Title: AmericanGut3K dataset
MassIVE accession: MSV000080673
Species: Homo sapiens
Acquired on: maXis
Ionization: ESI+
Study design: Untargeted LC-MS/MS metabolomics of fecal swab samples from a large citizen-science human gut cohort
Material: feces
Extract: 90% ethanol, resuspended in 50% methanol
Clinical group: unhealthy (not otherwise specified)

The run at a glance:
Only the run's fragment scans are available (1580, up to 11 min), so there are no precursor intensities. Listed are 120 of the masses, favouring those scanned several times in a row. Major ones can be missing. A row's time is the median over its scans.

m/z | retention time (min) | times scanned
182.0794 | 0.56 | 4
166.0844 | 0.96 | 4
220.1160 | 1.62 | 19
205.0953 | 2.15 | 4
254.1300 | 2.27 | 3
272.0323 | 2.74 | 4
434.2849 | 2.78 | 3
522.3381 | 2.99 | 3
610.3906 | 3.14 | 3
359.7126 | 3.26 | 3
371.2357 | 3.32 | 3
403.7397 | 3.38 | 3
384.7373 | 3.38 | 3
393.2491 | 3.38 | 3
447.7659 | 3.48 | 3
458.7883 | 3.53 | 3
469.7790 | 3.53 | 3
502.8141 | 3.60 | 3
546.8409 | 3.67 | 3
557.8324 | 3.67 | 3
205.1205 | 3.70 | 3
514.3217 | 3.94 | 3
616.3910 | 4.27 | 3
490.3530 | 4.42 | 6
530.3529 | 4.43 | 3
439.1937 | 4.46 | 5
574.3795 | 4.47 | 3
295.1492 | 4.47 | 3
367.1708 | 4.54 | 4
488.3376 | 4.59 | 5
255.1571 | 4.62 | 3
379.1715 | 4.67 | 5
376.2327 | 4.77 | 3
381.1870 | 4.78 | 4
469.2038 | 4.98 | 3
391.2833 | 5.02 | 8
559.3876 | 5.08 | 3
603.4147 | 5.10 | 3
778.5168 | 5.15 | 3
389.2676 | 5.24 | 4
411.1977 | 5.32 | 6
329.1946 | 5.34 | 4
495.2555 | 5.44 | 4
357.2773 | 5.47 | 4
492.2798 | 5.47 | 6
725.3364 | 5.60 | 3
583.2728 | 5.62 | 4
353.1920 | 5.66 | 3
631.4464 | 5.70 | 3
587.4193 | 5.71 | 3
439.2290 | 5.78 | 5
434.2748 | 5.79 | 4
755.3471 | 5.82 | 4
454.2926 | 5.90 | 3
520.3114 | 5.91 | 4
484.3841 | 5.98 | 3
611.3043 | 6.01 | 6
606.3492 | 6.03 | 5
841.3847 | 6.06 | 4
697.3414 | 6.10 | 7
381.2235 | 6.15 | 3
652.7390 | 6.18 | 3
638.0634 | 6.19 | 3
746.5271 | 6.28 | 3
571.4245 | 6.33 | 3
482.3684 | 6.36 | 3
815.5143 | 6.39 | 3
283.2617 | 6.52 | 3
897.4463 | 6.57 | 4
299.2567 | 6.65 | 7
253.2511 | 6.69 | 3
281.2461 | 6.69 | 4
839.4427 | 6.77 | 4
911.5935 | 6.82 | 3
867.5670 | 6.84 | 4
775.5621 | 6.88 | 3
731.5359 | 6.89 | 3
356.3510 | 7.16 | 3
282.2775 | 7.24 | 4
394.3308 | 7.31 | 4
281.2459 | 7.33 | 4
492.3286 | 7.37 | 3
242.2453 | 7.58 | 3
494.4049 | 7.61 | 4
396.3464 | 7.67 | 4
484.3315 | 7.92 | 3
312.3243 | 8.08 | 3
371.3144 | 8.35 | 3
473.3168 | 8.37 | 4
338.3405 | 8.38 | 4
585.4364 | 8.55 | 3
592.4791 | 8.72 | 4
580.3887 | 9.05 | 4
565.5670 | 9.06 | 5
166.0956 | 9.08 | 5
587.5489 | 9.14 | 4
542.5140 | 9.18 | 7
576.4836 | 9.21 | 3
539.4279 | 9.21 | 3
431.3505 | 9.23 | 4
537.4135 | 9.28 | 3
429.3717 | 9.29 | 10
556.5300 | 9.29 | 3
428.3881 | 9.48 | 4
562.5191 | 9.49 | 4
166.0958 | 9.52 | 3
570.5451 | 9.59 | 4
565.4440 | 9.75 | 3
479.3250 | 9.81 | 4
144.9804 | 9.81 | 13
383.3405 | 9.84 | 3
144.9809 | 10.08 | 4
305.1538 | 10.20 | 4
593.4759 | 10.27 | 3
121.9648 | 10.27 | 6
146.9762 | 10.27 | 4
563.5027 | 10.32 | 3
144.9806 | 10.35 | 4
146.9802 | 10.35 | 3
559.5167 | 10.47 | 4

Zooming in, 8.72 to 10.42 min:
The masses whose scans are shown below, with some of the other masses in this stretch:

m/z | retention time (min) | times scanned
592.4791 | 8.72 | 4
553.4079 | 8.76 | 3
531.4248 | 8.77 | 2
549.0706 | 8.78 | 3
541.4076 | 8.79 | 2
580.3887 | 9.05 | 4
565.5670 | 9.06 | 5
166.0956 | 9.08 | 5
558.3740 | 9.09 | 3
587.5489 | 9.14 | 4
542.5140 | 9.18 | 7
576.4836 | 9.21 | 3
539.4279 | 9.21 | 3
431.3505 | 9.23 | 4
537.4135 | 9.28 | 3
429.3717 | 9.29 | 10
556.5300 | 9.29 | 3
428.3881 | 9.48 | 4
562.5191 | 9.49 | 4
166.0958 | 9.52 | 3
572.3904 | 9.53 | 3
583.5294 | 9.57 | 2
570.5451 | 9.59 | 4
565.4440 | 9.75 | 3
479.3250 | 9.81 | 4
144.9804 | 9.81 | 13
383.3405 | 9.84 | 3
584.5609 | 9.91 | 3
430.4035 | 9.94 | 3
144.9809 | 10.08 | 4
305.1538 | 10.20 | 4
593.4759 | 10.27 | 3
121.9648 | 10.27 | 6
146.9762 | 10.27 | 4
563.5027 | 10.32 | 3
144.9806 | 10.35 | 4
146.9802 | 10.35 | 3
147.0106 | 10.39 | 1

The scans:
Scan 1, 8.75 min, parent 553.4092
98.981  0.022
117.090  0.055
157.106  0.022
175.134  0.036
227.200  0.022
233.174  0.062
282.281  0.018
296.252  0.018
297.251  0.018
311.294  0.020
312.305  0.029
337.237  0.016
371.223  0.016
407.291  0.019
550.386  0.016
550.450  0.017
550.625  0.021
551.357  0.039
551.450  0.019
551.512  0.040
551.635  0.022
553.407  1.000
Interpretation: Tentative composition C30H58NaO7+. This ion alone may not settle the call.

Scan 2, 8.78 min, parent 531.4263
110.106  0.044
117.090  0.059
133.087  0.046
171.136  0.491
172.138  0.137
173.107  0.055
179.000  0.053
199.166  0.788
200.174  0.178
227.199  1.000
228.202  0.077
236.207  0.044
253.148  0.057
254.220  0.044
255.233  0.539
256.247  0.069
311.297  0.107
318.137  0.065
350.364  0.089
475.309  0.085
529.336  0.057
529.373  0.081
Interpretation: The ion is C30H59O7+. This scan alone may not settle the call. Estimated probability 0.92.
Fragment ions: 117.090 = C6H13O2+; 171.136 = C10H19O2+; 199.166 = C12H23O2+; 227.199 = C14H27O2+

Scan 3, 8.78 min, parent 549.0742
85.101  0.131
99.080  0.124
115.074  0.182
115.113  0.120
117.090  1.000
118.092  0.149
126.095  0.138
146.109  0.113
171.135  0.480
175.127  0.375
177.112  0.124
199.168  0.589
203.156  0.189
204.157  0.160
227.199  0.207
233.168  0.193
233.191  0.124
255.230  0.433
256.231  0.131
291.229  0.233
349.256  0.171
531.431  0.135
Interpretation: Low-mass fragments fit 85.101 C6H13+.

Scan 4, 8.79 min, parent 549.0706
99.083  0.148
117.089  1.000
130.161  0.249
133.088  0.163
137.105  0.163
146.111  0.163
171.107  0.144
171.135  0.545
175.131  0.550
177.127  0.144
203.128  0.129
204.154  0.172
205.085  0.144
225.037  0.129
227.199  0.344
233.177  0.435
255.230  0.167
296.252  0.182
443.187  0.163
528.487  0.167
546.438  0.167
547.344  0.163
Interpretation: Unassigned.

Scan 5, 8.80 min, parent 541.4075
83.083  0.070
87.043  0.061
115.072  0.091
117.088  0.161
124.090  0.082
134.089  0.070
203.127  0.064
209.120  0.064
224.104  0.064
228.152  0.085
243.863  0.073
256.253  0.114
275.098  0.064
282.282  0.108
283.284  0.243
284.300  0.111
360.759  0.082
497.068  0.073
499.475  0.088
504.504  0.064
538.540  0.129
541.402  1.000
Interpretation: Low-mass fragments fit 87.043 C4H7O2+, 83.083 C6H11+.

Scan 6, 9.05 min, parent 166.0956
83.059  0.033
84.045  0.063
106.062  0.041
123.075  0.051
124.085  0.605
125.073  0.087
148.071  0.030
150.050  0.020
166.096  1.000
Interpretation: Ion C8H12N3O+, likely [M+H]+ of C8H11N3O; structure open. Estimated probability 0.96. Class: Organonitrogen compounds.
Candidates for C8H11N3O [M+H]+, with the chance of each: N-(4,6-dimethylpyrimidin-2-yl)acetamide, CC(=O)Nc1nc(C)cc(C)n1 0.05; N-(2,5-dimethylpyrimidin-4-yl)acetamide, CC(=O)Nc1nc(C)ncc1C (in silico) 0.05; not listed 0.90
Fragment ions: 83.059 = C4H7N2+; 84.045 = C4H6NO+; 124.085 = C6H10N3+; 166.096 = C8H12N3O+ (precursor)

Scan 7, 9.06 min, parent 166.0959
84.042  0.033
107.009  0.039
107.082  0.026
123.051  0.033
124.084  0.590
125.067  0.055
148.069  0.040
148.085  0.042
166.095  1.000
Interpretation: Ion C8H12N3O+, likely [M+H]+ of C8H11N3O; structure open. Estimated probability 0.97. Class: Organonitrogen compounds.
Candidates for C8H11N3O [M+H]+, with the chance of each: N-(4,6-dimethylpyrimidin-2-yl)acetamide, CC(=O)Nc1nc(C)cc(C)n1 0.05; N-(2,5-dimethylpyrimidin-4-yl)acetamide, CC(=O)Nc1nc(C)ncc1C (in silico) 0.05; not listed 0.90
Fragment ions: 84.042 = C4H6NO+; 124.084 = C6H10N3+; 148.085 = C8H10N3+; 166.095 = C8H12N3O+ (precursor)

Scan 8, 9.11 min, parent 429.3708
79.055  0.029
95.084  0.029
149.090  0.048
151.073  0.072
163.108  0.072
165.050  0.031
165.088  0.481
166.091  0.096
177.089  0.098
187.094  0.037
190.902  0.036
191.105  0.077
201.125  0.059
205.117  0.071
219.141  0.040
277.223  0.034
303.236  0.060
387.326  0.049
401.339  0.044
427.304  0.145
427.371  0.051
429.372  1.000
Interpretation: The ion is C29H49O2+. Estimated probability 0.96.
Fragment ions: 79.055 = C6H7+; 95.084 = C7H11+; 151.073 = C9H11O2+; 165.088 = C10H13O2+; 177.089 = C11H13O2+; 191.105 = C12H15O2+; 201.125 = C14H17O+; 387.326 = C26H43O2+; 401.339 = C27H45O2+; 429.372 = C29H49O2+ (precursor)

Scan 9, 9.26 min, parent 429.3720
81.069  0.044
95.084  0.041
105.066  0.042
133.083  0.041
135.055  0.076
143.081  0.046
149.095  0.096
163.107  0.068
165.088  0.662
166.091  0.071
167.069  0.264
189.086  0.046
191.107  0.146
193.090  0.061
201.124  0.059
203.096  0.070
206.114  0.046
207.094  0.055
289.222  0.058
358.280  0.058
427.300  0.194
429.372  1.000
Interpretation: The ion is C29H49O2+. Estimated probability 0.90.
Fragment ions: 81.069 = C6H9+; 95.084 = C7H11+; 149.095 = C10H13O+; 165.088 = C10H13O2+; 191.107 = C12H15O2+; 201.124 = C14H17O+; 429.372 = C29H49O2+ (precursor)

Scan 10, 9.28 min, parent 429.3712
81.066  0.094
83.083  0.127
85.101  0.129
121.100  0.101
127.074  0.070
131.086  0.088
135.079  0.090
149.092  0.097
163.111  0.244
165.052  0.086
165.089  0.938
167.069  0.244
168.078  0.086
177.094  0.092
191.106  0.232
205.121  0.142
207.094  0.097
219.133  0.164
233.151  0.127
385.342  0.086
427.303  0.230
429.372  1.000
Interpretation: The ion is C29H49O2+. Estimated probability 0.94.
Fragment ions: 83.083 = C6H11+; 85.101 = C6H13+; 121.100 = C9H13+; 127.074 = C7H11O2+; 131.086 = C10H11+; 135.079 = C9H11O+; 163.111 = C11H15O+; 165.089 = C10H13O2+; 191.106 = C12H15O2+; 205.121 = C13H17O2+; 233.151 = C15H21O2+; 385.342 = C27H45O+; 429.372 = C29H49O2+ (precursor)

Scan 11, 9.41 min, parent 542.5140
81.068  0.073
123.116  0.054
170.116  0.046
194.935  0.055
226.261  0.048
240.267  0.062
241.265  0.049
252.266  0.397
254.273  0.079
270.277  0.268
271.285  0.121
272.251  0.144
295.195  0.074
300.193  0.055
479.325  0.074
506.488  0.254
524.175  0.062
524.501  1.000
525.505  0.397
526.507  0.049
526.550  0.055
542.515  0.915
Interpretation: Ion C33H68NO4+, likely [M+H]+ of C33H67NO4; structure open. Estimated probability 0.95. Class: Sphingolipids.
Fragment ions: 81.068 = C6H9+; 123.116 = C9H15+; 170.116 = C9H16NO2+; 240.267 = C16H34N+; 252.266 = C17H34N+; 270.277 = C17H36NO+; 506.488 = C33H64NO2+; 524.501 = C33H66NO3+; 542.515 = C33H68NO4+ (precursor)

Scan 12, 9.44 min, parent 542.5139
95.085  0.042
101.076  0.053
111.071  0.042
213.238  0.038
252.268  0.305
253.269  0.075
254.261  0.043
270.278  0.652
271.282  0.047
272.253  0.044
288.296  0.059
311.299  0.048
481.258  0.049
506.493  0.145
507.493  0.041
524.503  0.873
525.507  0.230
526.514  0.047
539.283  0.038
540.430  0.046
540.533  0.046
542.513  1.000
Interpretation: Ion C33H68NO4+, likely [M+H]+ of C33H67NO4; structure open. Estimated probability 0.96. Class: Sphingolipids.
Fragment ions: 95.085 = C7H11+; 252.268 = C17H34N+; 270.278 = C17H36NO+; 272.253 = C16H34NO2+; 506.493 = C33H64NO2+; 524.503 = C33H66NO3+; 542.513 = C33H68NO4+ (precursor)

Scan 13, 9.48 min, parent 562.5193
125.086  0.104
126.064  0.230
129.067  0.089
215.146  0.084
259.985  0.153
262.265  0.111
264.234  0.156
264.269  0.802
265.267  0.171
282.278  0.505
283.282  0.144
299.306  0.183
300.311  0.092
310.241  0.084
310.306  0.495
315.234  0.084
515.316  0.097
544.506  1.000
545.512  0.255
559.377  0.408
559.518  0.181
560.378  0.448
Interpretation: Fragments are those of a ceramide. Mass fits Cer 18:1;O2/18:2, C36H67NO3, as [M+H]+. Double-bond positions are not determined.
Fragment ions: 264.269 = C18H34N+; 282.278 = C18H36NO+; 310.306 = C20H40NO+; 544.506 = C36H66NO2+

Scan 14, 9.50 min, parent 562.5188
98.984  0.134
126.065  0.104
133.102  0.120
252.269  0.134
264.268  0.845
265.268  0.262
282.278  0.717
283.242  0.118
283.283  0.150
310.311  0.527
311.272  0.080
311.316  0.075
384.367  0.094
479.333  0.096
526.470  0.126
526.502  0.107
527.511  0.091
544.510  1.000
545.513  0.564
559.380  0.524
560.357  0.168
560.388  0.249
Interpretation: Fragments are those of a ceramide. Mass fits Cer 18:1;O2/18:2, C36H67NO3, as [M+H]+.
Fragment ions: 252.269 = C17H34N+; 264.268 = C18H34N+; 282.278 = C18H36NO+; 283.242 = C21H31+

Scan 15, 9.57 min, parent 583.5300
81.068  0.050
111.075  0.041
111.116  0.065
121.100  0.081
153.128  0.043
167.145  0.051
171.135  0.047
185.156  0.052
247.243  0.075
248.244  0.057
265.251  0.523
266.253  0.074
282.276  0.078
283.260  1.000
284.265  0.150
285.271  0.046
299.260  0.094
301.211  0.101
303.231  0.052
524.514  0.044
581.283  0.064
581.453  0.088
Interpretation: Ion C36H71O5+, likely [M+H]+ of C36H70O5; structure open. Estimated probability 0.93. Class: Fatty Acyls.
Candidates for C36H70O5 [M+H]+, with the chance of each: 12-(12-hydroxyoctadecanoyloxy)octadecanoic acid, CCCCCCC(O)CCCCCCCCCCC(=O)OC(CCCCCC)CCCCCCCCCCC(=O)O 0.13; 12-(7-hydroxyoctadecanoyloxy)octadecanoic acid, CCCCCCCCCCCC(O)CCCCCC(=O)OC(CCCCCC)CCCCCCCCCCC(=O)O 0.06; not listed 0.81
Fragment ions: 81.068 = C6H9+; 111.116 = C8H15+; 121.100 = C9H13+; 171.135 = C10H19O2+; 265.251 = C18H33O+; 283.260 = C18H35O2+; 303.231 = C20H31O2+

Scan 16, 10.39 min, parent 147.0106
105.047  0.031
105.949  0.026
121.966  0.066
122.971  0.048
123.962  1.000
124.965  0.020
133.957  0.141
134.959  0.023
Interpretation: Reads as inorganic or metal-containing ion. Estimated probability 0.80.

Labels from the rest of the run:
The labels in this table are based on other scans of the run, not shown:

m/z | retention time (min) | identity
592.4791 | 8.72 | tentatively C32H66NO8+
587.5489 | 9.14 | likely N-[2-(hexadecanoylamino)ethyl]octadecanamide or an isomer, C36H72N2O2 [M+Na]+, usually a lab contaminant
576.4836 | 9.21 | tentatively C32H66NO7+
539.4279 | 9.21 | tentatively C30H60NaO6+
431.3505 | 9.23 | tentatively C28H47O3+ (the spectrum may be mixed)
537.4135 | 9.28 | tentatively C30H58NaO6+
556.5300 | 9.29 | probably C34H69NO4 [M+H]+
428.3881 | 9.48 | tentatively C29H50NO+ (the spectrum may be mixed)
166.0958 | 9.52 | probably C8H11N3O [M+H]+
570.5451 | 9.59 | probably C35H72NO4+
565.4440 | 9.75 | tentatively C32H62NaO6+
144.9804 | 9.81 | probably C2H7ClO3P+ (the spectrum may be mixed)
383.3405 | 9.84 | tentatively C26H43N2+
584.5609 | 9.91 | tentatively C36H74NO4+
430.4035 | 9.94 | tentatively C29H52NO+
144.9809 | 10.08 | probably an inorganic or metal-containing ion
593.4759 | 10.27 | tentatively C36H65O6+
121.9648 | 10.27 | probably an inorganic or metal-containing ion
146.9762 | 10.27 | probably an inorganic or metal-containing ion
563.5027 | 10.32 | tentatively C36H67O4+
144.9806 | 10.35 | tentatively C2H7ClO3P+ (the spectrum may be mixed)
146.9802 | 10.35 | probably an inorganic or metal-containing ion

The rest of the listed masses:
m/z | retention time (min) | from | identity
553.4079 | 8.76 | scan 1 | tentatively C30H58NaO7+
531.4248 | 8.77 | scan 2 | probably C30H59O7+
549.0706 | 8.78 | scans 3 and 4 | unlabelled
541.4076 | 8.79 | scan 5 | unlabelled
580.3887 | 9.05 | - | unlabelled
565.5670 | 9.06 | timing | probably [M+H]+ of the molecule that gives 587.5489 (likely N-[2-(hexadecanoylamino)ethyl]octadecanamide or an isomer), usually a lab contaminant
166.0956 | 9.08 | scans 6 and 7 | probably C8H11N3O [M+H]+
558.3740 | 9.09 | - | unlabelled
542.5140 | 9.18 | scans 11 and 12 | probably C33H67NO4 [M+H]+
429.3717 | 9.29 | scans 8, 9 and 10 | C29H49O2+
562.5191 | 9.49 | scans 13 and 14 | Cer 18:1;O2/18:2, C36H67NO3 [M+H]+
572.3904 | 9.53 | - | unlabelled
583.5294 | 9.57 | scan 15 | probably C36H70O5 [M+H]+
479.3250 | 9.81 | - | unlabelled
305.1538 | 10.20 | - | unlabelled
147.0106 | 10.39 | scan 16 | probably an inorganic or metal-containing ion

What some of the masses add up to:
- At 9.14 min, 2 masses probably come from one molecule, likely N-[2-(hexadecanoylamino)ethyl]octadecanamide or an isomer (C36H72N2O2), usually a lab contaminant: 587.5489 [M+Na]+ and 565.5670 [M+H]+.